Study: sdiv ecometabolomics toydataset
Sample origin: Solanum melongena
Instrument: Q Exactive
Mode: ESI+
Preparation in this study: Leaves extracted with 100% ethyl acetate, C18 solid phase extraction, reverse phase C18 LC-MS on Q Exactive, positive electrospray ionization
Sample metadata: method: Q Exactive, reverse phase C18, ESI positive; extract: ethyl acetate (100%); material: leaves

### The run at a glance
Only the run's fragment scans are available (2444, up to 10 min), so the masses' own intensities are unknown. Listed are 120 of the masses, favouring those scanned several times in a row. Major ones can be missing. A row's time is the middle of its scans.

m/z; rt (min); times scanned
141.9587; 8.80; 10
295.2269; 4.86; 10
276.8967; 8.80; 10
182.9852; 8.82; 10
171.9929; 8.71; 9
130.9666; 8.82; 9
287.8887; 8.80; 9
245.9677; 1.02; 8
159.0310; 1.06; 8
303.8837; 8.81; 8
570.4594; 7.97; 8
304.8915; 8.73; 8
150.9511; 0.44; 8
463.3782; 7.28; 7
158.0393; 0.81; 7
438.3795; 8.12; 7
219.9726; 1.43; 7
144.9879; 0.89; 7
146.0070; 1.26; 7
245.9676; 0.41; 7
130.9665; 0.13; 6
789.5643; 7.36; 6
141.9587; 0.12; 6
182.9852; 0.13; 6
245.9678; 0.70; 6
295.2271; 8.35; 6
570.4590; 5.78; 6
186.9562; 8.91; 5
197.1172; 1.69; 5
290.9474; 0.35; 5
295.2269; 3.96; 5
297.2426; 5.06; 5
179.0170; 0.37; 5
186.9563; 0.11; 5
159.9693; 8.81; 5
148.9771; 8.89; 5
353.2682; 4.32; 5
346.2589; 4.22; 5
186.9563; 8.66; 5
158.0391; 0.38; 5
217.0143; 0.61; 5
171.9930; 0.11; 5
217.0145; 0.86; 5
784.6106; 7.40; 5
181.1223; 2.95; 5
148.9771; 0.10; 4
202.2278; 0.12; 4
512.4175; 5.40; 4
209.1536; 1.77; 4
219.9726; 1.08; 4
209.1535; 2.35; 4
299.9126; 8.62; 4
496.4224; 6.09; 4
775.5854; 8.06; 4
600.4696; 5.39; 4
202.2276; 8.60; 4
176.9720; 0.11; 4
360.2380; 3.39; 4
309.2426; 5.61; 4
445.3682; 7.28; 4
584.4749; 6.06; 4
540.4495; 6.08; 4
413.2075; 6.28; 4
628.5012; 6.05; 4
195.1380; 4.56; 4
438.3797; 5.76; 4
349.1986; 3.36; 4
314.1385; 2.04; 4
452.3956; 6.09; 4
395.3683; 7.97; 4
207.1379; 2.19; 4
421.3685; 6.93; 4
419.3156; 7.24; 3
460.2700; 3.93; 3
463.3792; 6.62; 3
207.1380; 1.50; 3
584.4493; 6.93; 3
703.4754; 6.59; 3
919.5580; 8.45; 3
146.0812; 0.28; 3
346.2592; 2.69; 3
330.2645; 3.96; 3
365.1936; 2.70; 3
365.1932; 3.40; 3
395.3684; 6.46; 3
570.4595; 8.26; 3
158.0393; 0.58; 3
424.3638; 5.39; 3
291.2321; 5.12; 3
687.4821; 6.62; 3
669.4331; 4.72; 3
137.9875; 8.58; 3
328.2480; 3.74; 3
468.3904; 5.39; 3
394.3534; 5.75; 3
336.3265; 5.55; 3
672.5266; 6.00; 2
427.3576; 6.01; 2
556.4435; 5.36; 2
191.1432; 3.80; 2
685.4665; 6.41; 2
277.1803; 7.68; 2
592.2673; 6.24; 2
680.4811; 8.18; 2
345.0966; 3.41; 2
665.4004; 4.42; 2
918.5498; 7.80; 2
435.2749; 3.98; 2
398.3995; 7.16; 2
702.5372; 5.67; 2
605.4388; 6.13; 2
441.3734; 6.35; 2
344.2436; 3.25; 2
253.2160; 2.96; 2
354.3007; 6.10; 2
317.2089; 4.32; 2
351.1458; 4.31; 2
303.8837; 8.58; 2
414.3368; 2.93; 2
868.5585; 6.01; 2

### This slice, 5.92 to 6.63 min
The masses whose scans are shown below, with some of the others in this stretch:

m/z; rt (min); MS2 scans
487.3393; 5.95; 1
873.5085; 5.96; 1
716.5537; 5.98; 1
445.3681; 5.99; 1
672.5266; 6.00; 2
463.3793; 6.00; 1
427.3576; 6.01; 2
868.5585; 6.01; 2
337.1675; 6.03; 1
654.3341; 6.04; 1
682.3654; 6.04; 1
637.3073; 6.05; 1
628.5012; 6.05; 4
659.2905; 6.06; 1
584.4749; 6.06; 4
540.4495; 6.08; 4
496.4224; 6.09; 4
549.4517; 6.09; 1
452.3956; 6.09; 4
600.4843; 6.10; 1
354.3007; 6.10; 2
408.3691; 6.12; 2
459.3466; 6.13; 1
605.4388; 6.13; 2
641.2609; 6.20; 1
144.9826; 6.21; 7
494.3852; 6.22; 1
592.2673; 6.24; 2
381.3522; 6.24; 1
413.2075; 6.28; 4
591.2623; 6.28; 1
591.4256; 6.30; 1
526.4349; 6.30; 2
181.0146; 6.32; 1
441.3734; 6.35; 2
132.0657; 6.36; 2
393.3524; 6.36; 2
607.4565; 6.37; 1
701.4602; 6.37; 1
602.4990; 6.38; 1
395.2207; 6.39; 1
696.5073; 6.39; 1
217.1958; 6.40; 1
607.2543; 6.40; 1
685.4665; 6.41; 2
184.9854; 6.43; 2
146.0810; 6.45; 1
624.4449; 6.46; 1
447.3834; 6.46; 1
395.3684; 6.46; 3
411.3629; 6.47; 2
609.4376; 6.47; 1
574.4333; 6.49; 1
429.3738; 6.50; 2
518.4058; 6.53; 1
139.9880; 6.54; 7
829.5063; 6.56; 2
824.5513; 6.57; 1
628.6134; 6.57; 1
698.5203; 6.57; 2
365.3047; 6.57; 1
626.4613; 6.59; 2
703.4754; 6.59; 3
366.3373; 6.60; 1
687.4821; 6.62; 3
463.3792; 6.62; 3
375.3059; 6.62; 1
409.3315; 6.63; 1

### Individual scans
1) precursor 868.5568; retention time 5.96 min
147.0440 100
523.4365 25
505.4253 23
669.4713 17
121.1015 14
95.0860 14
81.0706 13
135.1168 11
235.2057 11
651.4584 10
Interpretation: C50H78NO11+; most likely C50H74O11 as [M+NH4]+. No structure assigned. Confidence 0.94.
Peak assignments:
- 523.4365 C32H59O5+
- 505.4253 C32H57O4+
- 235.2057 C16H27O+
- 147.0440 C9H7O2+
- 135.1168 C10H15+
- 121.1015 C9H13+
- 95.0860 C7H11+
- 81.0706 C6H9+

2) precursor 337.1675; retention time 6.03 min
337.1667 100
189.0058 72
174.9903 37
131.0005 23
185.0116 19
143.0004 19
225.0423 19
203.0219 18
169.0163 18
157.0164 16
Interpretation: Reads as metal adduct ion. Confidence 0.88.

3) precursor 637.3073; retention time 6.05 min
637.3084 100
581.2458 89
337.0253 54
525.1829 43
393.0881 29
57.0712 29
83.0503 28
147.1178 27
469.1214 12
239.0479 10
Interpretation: Tentatively CC(C)(C)c1ccc(OP2(=O)OCC3(CO2)COP(=O)(Oc2ccc(C(C)(C)C)cc2C(C)(C)C)OC3)c(C(C)(C)C)c1 (C33H50O8P2, [M+H]+). Confidence 0.65. Class: Organic phosphoric acids and derivatives.
Possible structures for C33H50O8P2 [M+H]+ (probability):
- CC(C)(C)c1ccc(OP2(=O)OCC3(CO2)COP(=O)(Oc2ccc(C(C)(C)C)cc2C(C)(C)C)OC3)c(C(C)(C)C)c1 (0.65)
- none of these (0.35)
Peak assignments:
- 637.3084 C33H51O8P2+ (precursor)
- 581.2458 C29H43O8P2+ (loss of C4H8)
- 525.1829 C25H35O8P2+
- 393.0881 C15H23O8P2+
- 337.0253 C11H15O8P2+
- 239.0479 C11H12O4P+
- 147.1178 C11H15+
- 83.0503 C5H7O+

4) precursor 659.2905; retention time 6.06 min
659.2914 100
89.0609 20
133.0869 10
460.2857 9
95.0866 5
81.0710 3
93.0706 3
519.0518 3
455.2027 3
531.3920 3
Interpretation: Elutes with scan 3, and together they fit one molecule, C33H50O8P2, as [M+H]+ there and [M+Na]+ here. Tentatively CC(C)(C)c1ccc(OP2(=O)OCC3(CO2)COP(=O)(Oc2ccc(C(C)(C)C)cc2C(C)(C)C)OC3)c(C(C)(C)C)c1 (C33H50O8P2, [M+Na]+). This ion alone may not settle the call. Confidence 0.53.
Peak assignments:
- 659.2914 C33H50NaO8P2+ (precursor)
- 95.0866 C7H11+
- 93.0706 C7H9+
- 81.0710 C6H9+

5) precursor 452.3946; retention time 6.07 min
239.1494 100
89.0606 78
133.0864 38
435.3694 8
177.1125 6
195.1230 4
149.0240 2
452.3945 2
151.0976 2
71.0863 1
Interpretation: [M+NH4]+ of C24H50O6; probably CCCCCCCCCCCCCCOCCOCCOCCOCCOCCO or a near isomer. Confidence 0.75. Class: Organooxygen compounds.
Peak assignments:
- 452.3945 C24H54NO6+ (precursor)
- 435.3694 C24H51O6+ (loss of NH3)
- 239.1494 C10H23O6+

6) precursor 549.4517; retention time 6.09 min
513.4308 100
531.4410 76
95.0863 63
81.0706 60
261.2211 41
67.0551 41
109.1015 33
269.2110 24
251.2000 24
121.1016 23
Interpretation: C34H61O5+; most likely C34H60O5 as [M+H]+. No structure assigned. Confidence 0.71.
Peak assignments:
- 531.4410 C34H59O4+ (loss of H2O)
- 513.4308 C34H57O3+ (loss of 2 H2O)
- 269.2110 C16H29O3+
- 121.1016 C9H13+
- 109.1015 C8H13+
- 95.0863 C7H11+
- 81.0706 C6H9+
- 67.0551 C5H7+

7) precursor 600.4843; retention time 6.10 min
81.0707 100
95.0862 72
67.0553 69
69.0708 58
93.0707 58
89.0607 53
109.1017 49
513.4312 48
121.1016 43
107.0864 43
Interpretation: C34H66NO7+; most likely C34H62O7 as [M+NH4]+. No structure assigned. Confidence 0.86.
Peak assignments:
- 121.1016 C9H13+
- 109.1017 C8H13+
- 107.0864 C8H11+
- 95.0862 C7H11+
- 93.0707 C7H9+
- 81.0707 C6H9+
- 69.0708 C5H9+
- 67.0553 C5H7+

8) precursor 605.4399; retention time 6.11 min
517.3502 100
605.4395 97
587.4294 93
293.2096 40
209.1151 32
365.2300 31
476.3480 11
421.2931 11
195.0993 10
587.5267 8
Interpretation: Elutes with scan 7, and the two masses fit one molecule, C34H62O7, as [M+NH4]+ there and [M+Na]+ here. That would make the ion C34H62NaO7+.
Peak assignments:
- 605.4395 C34H62NaO7+ (precursor)
- 587.4294 C34H60NaO6+ (loss of H2O)
- 517.3502 C29H50NaO6+ (loss of C5H12O)
- 421.2931 C23H42NaO5+
- 365.2300 C19H34NaO5+
- 293.2096 C16H30NaO3+
- 209.1151 C10H18NaO3+
- 195.0993 C9H16NaO3+

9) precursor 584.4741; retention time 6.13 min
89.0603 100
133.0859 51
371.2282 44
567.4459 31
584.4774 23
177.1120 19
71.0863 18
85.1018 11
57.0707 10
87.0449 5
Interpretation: [M+NH4]+ of C30H62O9; probably CCCCCCCCCCCCCCOCCOCCOCCOCCOCCOCCOCCOCCO or a near isomer. Confidence 0.71. Class: Organooxygen compounds.
Peak assignments:
- 584.4774 C30H66NO9+ (precursor)
- 371.2282 C16H35O9+
- 177.1120 C8H17O4+
- 133.0859 C6H13O3+
- 89.0603 C4H9O2+
- 87.0449 C4H7O2+
- 85.1018 C6H13+
- 71.0863 C5H11+
- 57.0707 C4H9+

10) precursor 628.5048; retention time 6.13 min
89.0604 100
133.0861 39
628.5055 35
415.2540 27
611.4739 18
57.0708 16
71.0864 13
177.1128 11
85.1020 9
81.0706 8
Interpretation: Low-mass fragments fit 89.0604 C4H9O2+, 85.1020 C6H13+, 81.0706 C6H9+, 71.0864 C5H11+. Commonly read as 89.0604 (polyethylene glycol unit), though other structures fit.

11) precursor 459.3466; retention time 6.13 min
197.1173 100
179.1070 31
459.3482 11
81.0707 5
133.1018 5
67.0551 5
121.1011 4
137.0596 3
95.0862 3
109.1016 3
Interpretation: Tentative composition C29H47O4+. Confidence 0.74.
Peak assignments:
- 459.3482 C29H47O4+ (precursor)
- 197.1173 C11H17O3+
- 179.1070 C11H15O2+
- 133.1018 C10H13+
- 81.0707 C6H9+
- 67.0551 C5H7+

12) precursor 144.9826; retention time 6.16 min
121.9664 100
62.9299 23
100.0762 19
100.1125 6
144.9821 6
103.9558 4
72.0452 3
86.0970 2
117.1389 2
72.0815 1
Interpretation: Unknown.

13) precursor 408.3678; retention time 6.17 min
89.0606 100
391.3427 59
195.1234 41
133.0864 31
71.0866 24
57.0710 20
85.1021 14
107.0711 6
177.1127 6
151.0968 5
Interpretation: Tentatively 2-[2-[2-(2-tetradecoxyethoxy)ethoxy]ethoxy]ethanol, CCCCCCCCCCCCCCOCCOCCOCCOCCO or a related isomer (C22H46O5, [M+NH4]+). Confidence 0.69. Class: Organooxygen compounds.
Peak assignments:
- 391.3427 C22H47O5+ (loss of NH3)
- 195.1234 C8H19O5+
- 151.0968 C6H15O4+
- 107.0711 C4H11O3+
- 85.1021 C6H13+
- 71.0866 C5H11+
- 57.0710 C4H9+

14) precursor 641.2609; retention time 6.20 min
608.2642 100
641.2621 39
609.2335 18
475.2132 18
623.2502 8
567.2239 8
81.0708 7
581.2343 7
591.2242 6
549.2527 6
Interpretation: C34H32F3N8O2+ fits the precursor's mass; [M+H]+ of C34H31F3N8O2. Structure not assigned.
Peak assignments:
- 641.2621 C34H32F3N8O2+ (precursor)
- 623.2502 C34H30F3N8O+ (loss of H2O)
- 609.2335 C33H28F3N8O+ (loss of CH4O)
- 591.2242 C33H26F3N8+
- 567.2239 C31H26F3N8+ (loss of C3H6O2)
- 81.0708 C6H9+

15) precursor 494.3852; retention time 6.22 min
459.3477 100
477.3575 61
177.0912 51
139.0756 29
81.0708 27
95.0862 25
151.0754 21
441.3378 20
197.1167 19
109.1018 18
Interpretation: Tentative composition C29H52NO5+. Confidence 0.69.
Peak assignments:
- 477.3575 C29H49O5+ (loss of NH3)
- 459.3477 C29H47O4+ (loss of H2O + NH3)
- 441.3378 C29H45O3+ (loss of 2 H2O + NH3)
- 177.0912 C11H13O2+
- 151.0754 C9H11O2+
- 139.0756 C8H11O2+
- 109.1018 C8H13+
- 95.0862 C7H11+
- 81.0708 C6H9+

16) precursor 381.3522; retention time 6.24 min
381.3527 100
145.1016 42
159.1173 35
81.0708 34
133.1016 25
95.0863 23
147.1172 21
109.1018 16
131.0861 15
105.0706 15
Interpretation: C28H45+; most likely C28H48O2 as [M+H-2H2O]+. No structure assigned. Confidence 0.83. Class: Steroids and steroid derivatives.
Possible structures for C28H48O2 [M+H-2H2O]+ (probability):
- CC(C)C(C)CCC(C)C1CCC2C3C(O)C=C4CC(O)CCC4(C)C3CCC12C (0.10)
- none of these (0.90)
Peak assignments:
- 381.3527 C28H45+ (precursor)
- 159.1173 C12H15+
- 147.1172 C11H15+
- 145.1016 C11H13+
- 133.1016 C10H13+
- 131.0861 C10H11+
- 109.1018 C8H13+
- 105.0706 C8H9+
- 95.0863 C7H11+
- 81.0708 C6H9+

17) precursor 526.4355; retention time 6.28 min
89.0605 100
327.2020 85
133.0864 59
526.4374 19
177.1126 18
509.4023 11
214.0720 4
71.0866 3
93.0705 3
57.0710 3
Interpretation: Low-mass fragments fit 133.0864 C6H13O3+, 89.0605 C4H9O2+. Commonly read as 133.0864 (polyethylene glycol unit), 89.0605 (polyethylene glycol unit), though other structures fit.

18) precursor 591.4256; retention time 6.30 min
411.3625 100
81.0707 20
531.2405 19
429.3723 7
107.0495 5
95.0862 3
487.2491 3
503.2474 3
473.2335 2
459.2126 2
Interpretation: Tentatively CCC(CCC(C)C1CCC2C3C(=O)C=C4CC(OC5OC(CO)C(O)C(O)C5O)CCC4(C)C3CCC12C)C(C)C or a related isomer (C35H58O7, [M+H]+). Confidence 0.64. Class: Steroids and steroid derivatives.
Peak assignments:
- 411.3625 C29H47O+
- 107.0495 C7H7O+
- 81.0707 C6H9+

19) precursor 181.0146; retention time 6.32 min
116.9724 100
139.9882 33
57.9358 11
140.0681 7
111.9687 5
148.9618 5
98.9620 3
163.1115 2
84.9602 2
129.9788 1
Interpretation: Reads as inorganic or metal-containing ion. Confidence 0.80.

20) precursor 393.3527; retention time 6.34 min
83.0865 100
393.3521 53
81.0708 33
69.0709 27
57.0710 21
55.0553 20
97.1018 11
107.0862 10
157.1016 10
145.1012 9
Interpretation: Tentative composition C29H45+. Confidence 0.83.
Possible structures (probability):
- 7alpha-Hydroxystigmasterol, CCC(C=CC(C)C1CCC2C3C(O)C=C4CC(O)CCC4(C)C3CCC12C)C(C)C as [M+H-2H2O]+ (0.08)
- CCC(C=CC(C)C1CCC2C3C=CC4=CC=CCC4(C)C3CCC12C)C(C)C as [M+H]+ (0.05)
- CCC(C=CC(C)C1CCC2C3CC=C4CC(O)CC(O)C4(C)C3CCC12C)C(C)C as [M+H-2H2O]+ (0.05)
- none of these (0.82)
Peak assignments:
- 393.3521 C29H45+ (precursor)
- 157.1016 C12H13+
- 145.1012 C11H13+
- 107.0862 C8H11+
- 97.1018 C7H13+
- 83.0865 C6H11+
- 81.0708 C6H9+
- 69.0709 C5H9+
- 57.0710 C4H9+
- 55.0553 C4H7+

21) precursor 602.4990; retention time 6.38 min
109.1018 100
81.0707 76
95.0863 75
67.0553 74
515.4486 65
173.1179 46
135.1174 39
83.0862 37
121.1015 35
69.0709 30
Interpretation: Tentative composition C34H68NO7+. Confidence 0.69.
Peak assignments:
- 173.1179 C9H17O3+
- 135.1174 C10H15+
- 121.1015 C9H13+
- 109.1018 C8H13+
- 95.0863 C7H11+
- 83.0862 C6H11+
- 81.0707 C6H9+
- 69.0709 C5H9+
- 67.0553 C5H7+

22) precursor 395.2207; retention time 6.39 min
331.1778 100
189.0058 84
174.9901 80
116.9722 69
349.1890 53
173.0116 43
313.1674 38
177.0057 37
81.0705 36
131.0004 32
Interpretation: Low-mass fragments fit 81.0705 C6H9+.

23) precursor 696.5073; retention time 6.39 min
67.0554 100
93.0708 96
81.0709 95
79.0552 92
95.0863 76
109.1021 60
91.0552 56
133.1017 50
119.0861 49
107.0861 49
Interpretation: Low-mass fragments fit 133.1017 C10H13+, 119.0861 C9H11+, 109.1021 C8H13+, 107.0861 C8H11+, 95.0863 C7H11+, 93.0708 C7H9+, 91.0552 C7H7+, 79.0552 C6H7+. Commonly read as 91.0552 (benzyl or tropylium), though other structures fit.

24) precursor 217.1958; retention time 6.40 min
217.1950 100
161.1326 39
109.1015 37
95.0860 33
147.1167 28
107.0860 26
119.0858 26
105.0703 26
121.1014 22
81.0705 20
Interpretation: The ion is C16H25+. Confidence 1.00.
Peak assignments:
- 217.1950 C16H25+ (precursor)
- 161.1326 C12H17+ (loss of C4H8)
- 147.1167 C11H15+ (loss of C5H10)
- 121.1014 C9H13+ (loss of C7H12)
- 119.0858 C9H11+ (loss of C7H14)
- 109.1015 C8H13+
- 107.0860 C8H11+
- 105.0703 C8H9+
- 95.0860 C7H11+
- 81.0705 C6H9+

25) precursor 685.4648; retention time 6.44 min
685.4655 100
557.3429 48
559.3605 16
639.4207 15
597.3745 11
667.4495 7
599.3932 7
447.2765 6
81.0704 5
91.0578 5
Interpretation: Low-mass fragments fit 81.0704 C6H9+.

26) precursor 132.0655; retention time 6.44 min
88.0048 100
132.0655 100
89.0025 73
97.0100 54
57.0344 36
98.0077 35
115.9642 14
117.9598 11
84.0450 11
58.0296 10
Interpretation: Tentative composition C5H10NO3+. Some main peaks are unassigned, so the spectrum may be mixed.

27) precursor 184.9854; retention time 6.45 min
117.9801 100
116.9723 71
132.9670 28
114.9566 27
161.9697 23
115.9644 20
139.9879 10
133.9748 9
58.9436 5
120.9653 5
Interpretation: Reads as inorganic or metal-containing ion. Confidence 0.80.

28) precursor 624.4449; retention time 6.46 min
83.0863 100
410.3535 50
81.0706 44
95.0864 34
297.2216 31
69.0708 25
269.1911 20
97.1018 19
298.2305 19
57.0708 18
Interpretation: Tentative composition C35H62NO8+. Confidence 0.70.
Peak assignments:
- 298.2305 C21H30O+•
- 297.2216 C21H29O+
- 269.1911 C19H25O+
- 97.1018 C7H13+
- 95.0864 C7H11+
- 83.0863 C6H11+
- 81.0706 C6H9+
- 69.0708 C5H9+
- 57.0708 C4H9+

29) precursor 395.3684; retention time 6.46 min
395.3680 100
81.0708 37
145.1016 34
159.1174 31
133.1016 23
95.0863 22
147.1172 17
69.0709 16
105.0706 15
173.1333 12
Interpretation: C29H47+; most likely C29H50O2 as [M+H-2H2O]+. No structure assigned. Confidence 0.86. Class: Steroids and steroid derivatives.
Peak assignments:
- 395.3680 C29H47+ (precursor)
- 173.1333 C13H17+
- 159.1174 C12H15+
- 147.1172 C11H15+
- 145.1016 C11H13+
- 133.1016 C10H13+
- 105.0706 C8H9+
- 95.0863 C7H11+
- 81.0708 C6H9+
- 69.0709 C5H9+

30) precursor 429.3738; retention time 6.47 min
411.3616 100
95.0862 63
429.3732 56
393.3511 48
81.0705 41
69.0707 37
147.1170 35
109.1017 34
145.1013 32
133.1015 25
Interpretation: C29H49O2+; most likely C29H48O2 as [M+H]+. No structure assigned. Confidence 0.73. Class: Steroids and steroid derivatives.
Possible structures for C29H48O2 [M+H]+ (probability):
- 6alpha-hydroxystigmast-4-en-3-one, CCC(CCC(C)C1CCC2C3CC(O)C4=CC(=O)CCC4(C)C3CCC12C)C(C)C (0.07)
- CCC(CCC(C)C1CCC2C3C(=O)C=C4CC(O)CCC4(C)C3CCC12C)C(C)C (0.07)
- none of these (0.86)
Peak assignments:
- 429.3732 C29H49O2+ (precursor)
- 147.1170 C11H15+
- 145.1013 C11H13+
- 133.1015 C10H13+
- 109.1017 C8H13+
- 95.0862 C7H11+
- 81.0705 C6H9+
- 69.0707 C5H9+

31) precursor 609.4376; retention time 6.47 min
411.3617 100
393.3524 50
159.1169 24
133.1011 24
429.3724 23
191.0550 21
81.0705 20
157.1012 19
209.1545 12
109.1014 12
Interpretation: C35H61O8+; most likely C35H60O8 as [M+H]+. No structure assigned.

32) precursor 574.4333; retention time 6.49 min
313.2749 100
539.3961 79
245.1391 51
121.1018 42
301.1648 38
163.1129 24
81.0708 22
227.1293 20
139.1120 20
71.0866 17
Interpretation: Tentative composition C31H60NO8+.
Peak assignments:
- 539.3961 C31H55O7+ (loss of H2O + NH3)
- 313.2749 C19H37O3+
- 301.1648 C15H25O6+
- 245.1391 C12H21O5+
- 227.1293 C12H19O4+
- 163.1129 C11H15O+
- 139.1120 C9H15O+
- 121.1018 C9H13+
- 81.0708 C6H9+
- 71.0866 C5H11+

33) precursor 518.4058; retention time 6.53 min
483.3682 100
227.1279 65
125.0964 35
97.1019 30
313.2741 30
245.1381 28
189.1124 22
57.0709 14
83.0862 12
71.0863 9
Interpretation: Tentative composition C28H56NO7+.
Peak assignments:
- 483.3682 C28H51O6+ (loss of H2O + NH3)
- 313.2741 C19H37O3+
- 227.1279 C12H19O4+
- 189.1124 C9H17O4+
- 125.0964 C8H13O+
- 97.1019 C7H13+
- 83.0862 C6H11+
- 71.0863 C5H11+
- 57.0709 C4H9+

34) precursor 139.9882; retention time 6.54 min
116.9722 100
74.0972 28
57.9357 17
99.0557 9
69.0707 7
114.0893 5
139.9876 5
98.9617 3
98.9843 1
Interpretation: Reads as inorganic or metal-containing ion. This scan alone may not settle the call. Confidence 0.69.

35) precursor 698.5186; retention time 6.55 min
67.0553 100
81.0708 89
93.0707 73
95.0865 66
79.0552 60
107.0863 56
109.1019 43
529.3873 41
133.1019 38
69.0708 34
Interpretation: Tentative composition C39H72NO9+. This ion alone may not settle the call. Confidence 0.55.
Peak assignments:
- 133.1019 C10H13+
- 109.1019 C8H13+
- 107.0863 C8H11+
- 95.0865 C7H11+
- 93.0707 C7H9+
- 81.0708 C6H9+
- 79.0552 C6H7+
- 69.0708 C5H9+
- 67.0553 C5H7+

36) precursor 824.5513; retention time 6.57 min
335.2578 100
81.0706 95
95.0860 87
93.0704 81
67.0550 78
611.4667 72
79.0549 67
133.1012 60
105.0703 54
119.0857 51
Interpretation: Low-mass fragments fit 133.1012 C10H13+, 119.0857 C9H11+, 105.0703 C8H9+, 95.0860 C7H11+, 93.0704 C7H9+, 81.0706 C6H9+, 79.0549 C6H7+, 67.0550 C5H7+.

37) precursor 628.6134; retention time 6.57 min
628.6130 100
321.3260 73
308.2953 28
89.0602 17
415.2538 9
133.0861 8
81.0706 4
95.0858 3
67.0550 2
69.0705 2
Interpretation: Low-mass fragments fit 89.0602 C4H9O2+, 81.0706 C6H9+. Commonly read as 89.0602 (polyethylene glycol unit), though other structures fit.

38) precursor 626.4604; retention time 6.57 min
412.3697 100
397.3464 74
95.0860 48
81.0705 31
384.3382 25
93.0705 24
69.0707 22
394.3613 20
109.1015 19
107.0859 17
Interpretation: Tentative composition C35H64NO8+. Confidence 0.67.
Peak assignments:
- 109.1015 C8H13+
- 107.0859 C8H11+
- 95.0860 C7H11+
- 93.0705 C7H9+
- 81.0705 C6H9+
- 69.0707 C5H9+

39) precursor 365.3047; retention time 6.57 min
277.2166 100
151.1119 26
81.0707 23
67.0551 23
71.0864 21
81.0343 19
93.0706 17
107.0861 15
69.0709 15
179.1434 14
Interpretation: The ion is C23H41O3+. Confidence 0.99.
Peak assignments:
- 277.2166 C18H29O2+ (loss of C5H12O)
- 179.1434 C12H19O+
- 151.1119 C10H15O+
- 107.0861 C8H11+
- 93.0706 C7H9+
- 81.0707 C6H9+
- 81.0343 C5H5O+
- 71.0864 C5H11+
- 69.0709 C5H9+
- 67.0551 C5H7+

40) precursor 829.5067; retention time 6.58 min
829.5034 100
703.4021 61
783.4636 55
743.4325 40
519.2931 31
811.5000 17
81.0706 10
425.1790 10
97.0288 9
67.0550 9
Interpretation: Precursor loses H2O to 811.5000. Low-mass fragments fit 97.0288 C5H5O2+, 81.0706 C6H9+, 67.0550 C5H7+.

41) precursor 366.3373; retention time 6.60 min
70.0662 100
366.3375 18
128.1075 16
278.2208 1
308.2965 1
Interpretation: The ion is C23H44NO2+. Confidence 0.97.
Peak assignments:
- 366.3375 C23H44NO2+ (precursor)
- 128.1075 C7H14NO+
- 70.0662 C4H8N+

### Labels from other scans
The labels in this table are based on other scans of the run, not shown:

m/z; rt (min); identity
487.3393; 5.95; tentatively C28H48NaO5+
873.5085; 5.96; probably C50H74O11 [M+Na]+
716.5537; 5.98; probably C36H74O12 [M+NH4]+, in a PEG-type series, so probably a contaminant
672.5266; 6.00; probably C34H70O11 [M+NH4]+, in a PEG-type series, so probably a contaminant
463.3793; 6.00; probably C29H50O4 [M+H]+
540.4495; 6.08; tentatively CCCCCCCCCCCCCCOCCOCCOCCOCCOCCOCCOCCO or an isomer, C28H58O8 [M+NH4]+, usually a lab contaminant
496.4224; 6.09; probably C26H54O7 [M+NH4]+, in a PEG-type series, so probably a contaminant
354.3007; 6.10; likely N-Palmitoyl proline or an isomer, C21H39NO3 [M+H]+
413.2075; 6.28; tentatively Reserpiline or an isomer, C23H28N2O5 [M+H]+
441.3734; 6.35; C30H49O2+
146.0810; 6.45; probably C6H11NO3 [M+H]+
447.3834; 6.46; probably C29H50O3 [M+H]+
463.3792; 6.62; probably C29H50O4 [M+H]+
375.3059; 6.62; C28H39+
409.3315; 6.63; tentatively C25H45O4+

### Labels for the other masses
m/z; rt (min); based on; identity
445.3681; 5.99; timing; probably [M+H-H2O]+ of the molecule that gives 463.3793 (C29H50O4)
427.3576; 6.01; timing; probably [M+H-2H2O]+ of the molecule that gives 463.3793 (C29H50O4)
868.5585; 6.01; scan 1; probably C50H74O11 [M+NH4]+
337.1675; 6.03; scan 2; probably a metal adduct ion
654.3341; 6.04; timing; probably [M+NH4]+ of the molecule that gives 637.3073 (C33H50O8P2), usually a lab contaminant
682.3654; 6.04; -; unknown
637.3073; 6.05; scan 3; tentatively CC(C)(C)c1ccc(OP2(=O)OCC3(CO2)COP(=O)(Oc2ccc(C(C)(C)C)cc2C(C)(C)C)OC3)c(C(C)(C)C)c1, C33H50O8P2 [M+H]+, usually a lab contaminant
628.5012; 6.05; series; likely an ethoxylated polymer, in a series 44.026 Da apart in neutral mass
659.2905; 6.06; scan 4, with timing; probably [M+Na]+ of the molecule that gives 637.3073 (C33H50O8P2), usually a lab contaminant
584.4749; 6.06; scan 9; likely CCCCCCCCCCCCCCOCCOCCOCCOCCOCCOCCOCCOCCO or an isomer, C30H62O9 [M+NH4]+, usually a lab contaminant
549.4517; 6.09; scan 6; probably C34H60O5 [M+H]+
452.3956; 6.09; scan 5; likely CCCCCCCCCCCCCCOCCOCCOCCOCCOCCO or an isomer, C24H50O6 [M+NH4]+, usually a lab contaminant
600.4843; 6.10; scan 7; probably C34H62O7 [M+NH4]+
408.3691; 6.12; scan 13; tentatively 2-[2-[2-(2-tetradecoxyethoxy)ethoxy]ethoxy]ethanol or an isomer, C22H46O5 [M+NH4]+, usually a lab contaminant
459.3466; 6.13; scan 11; tentatively C29H47O4+
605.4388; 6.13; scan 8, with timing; probably [M+Na]+ of the molecule that gives 600.4843 (C34H62O7)
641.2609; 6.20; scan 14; probably C34H31F3N8O2 [M+H]+
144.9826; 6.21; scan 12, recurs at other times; unknown (perhaps background, or a peak's tail)
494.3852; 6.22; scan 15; tentatively C29H52NO5+
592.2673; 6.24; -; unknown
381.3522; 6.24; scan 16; probably C28H48O2 [M+H-2H2O]+
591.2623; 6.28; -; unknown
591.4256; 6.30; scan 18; tentatively CCC(CCC(C)C1CCC2C3C(=O)C=C4CC(OC5OC(CO)C(O)C(O)C5O)CCC4(C)C3CCC12C)C(C)C or an isomer, C35H58O7 [M+H]+
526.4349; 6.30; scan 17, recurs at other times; unknown (perhaps background, or a peak's tail)
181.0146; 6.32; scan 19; probably an inorganic or metal-containing ion
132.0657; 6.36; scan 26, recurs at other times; tentatively C5H10NO3+ (the spectrum may be mixed) (perhaps background, or a peak's tail)
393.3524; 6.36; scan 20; tentatively C29H45+
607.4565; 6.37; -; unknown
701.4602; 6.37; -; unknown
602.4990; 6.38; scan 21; tentatively C34H68NO7+
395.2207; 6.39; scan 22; unknown
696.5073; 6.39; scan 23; unknown
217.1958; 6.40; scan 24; C16H25+
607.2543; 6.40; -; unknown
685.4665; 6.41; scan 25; unknown
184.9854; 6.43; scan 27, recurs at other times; probably an inorganic or metal-containing ion (perhaps background, or a peak's tail)
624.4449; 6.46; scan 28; tentatively C35H62NO8+
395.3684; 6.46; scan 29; probably C29H50O2 [M+H-2H2O]+
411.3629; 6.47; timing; probably [M+H-2H2O]+ of the molecule that gives 447.3834 (C29H50O3)
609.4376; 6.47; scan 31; probably C35H60O8 [M+H]+
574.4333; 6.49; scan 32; tentatively C31H60NO8+
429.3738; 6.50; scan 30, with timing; probably [M+H-H2O]+ of the molecule that gives 447.3834 (C29H50O3)
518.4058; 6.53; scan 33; tentatively C28H56NO7+
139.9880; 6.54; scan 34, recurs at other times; probably an inorganic or metal-containing ion (perhaps background, or a peak's tail)
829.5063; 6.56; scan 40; unknown
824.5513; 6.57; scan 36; unknown
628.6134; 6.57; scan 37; unknown
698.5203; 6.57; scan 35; tentatively C39H72NO9+
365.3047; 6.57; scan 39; C23H41O3+
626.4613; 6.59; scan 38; tentatively C35H64NO8+
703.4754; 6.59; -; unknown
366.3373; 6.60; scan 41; C23H44NO2+
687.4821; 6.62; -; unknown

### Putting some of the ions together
- At 6.00 min, 3 masses probably come from one molecule, C29H50O4: 463.3793 [M+H]+, 445.3681 [M+H-H2O]+ and 427.3576 [M+H-2H2O]+.
- At 6.05 min, 3 masses probably come from one molecule, tentatively CC(C)(C)c1ccc(OP2(=O)OCC3(CO2)COP(=O)(Oc2ccc(C(C)(C)C)cc2C(C)(C)C)OC3)c(C(C)(C)C)c1 (C33H50O8P2), usually a lab contaminant: 637.3073 [M+H]+, 659.2905 [M+Na]+ and 654.3341 [M+NH4]+.
- At 6.10 min, 2 masses probably come from one molecule, C34H62O7: 600.4843 [M+NH4]+ and 605.4388 [M+Na]+.
- At 6.46 min, 3 masses probably come from one molecule, C29H50O3: 447.3834 [M+H]+, 429.3738 [M+H-H2O]+ and 411.3629 [M+H-2H2O]+.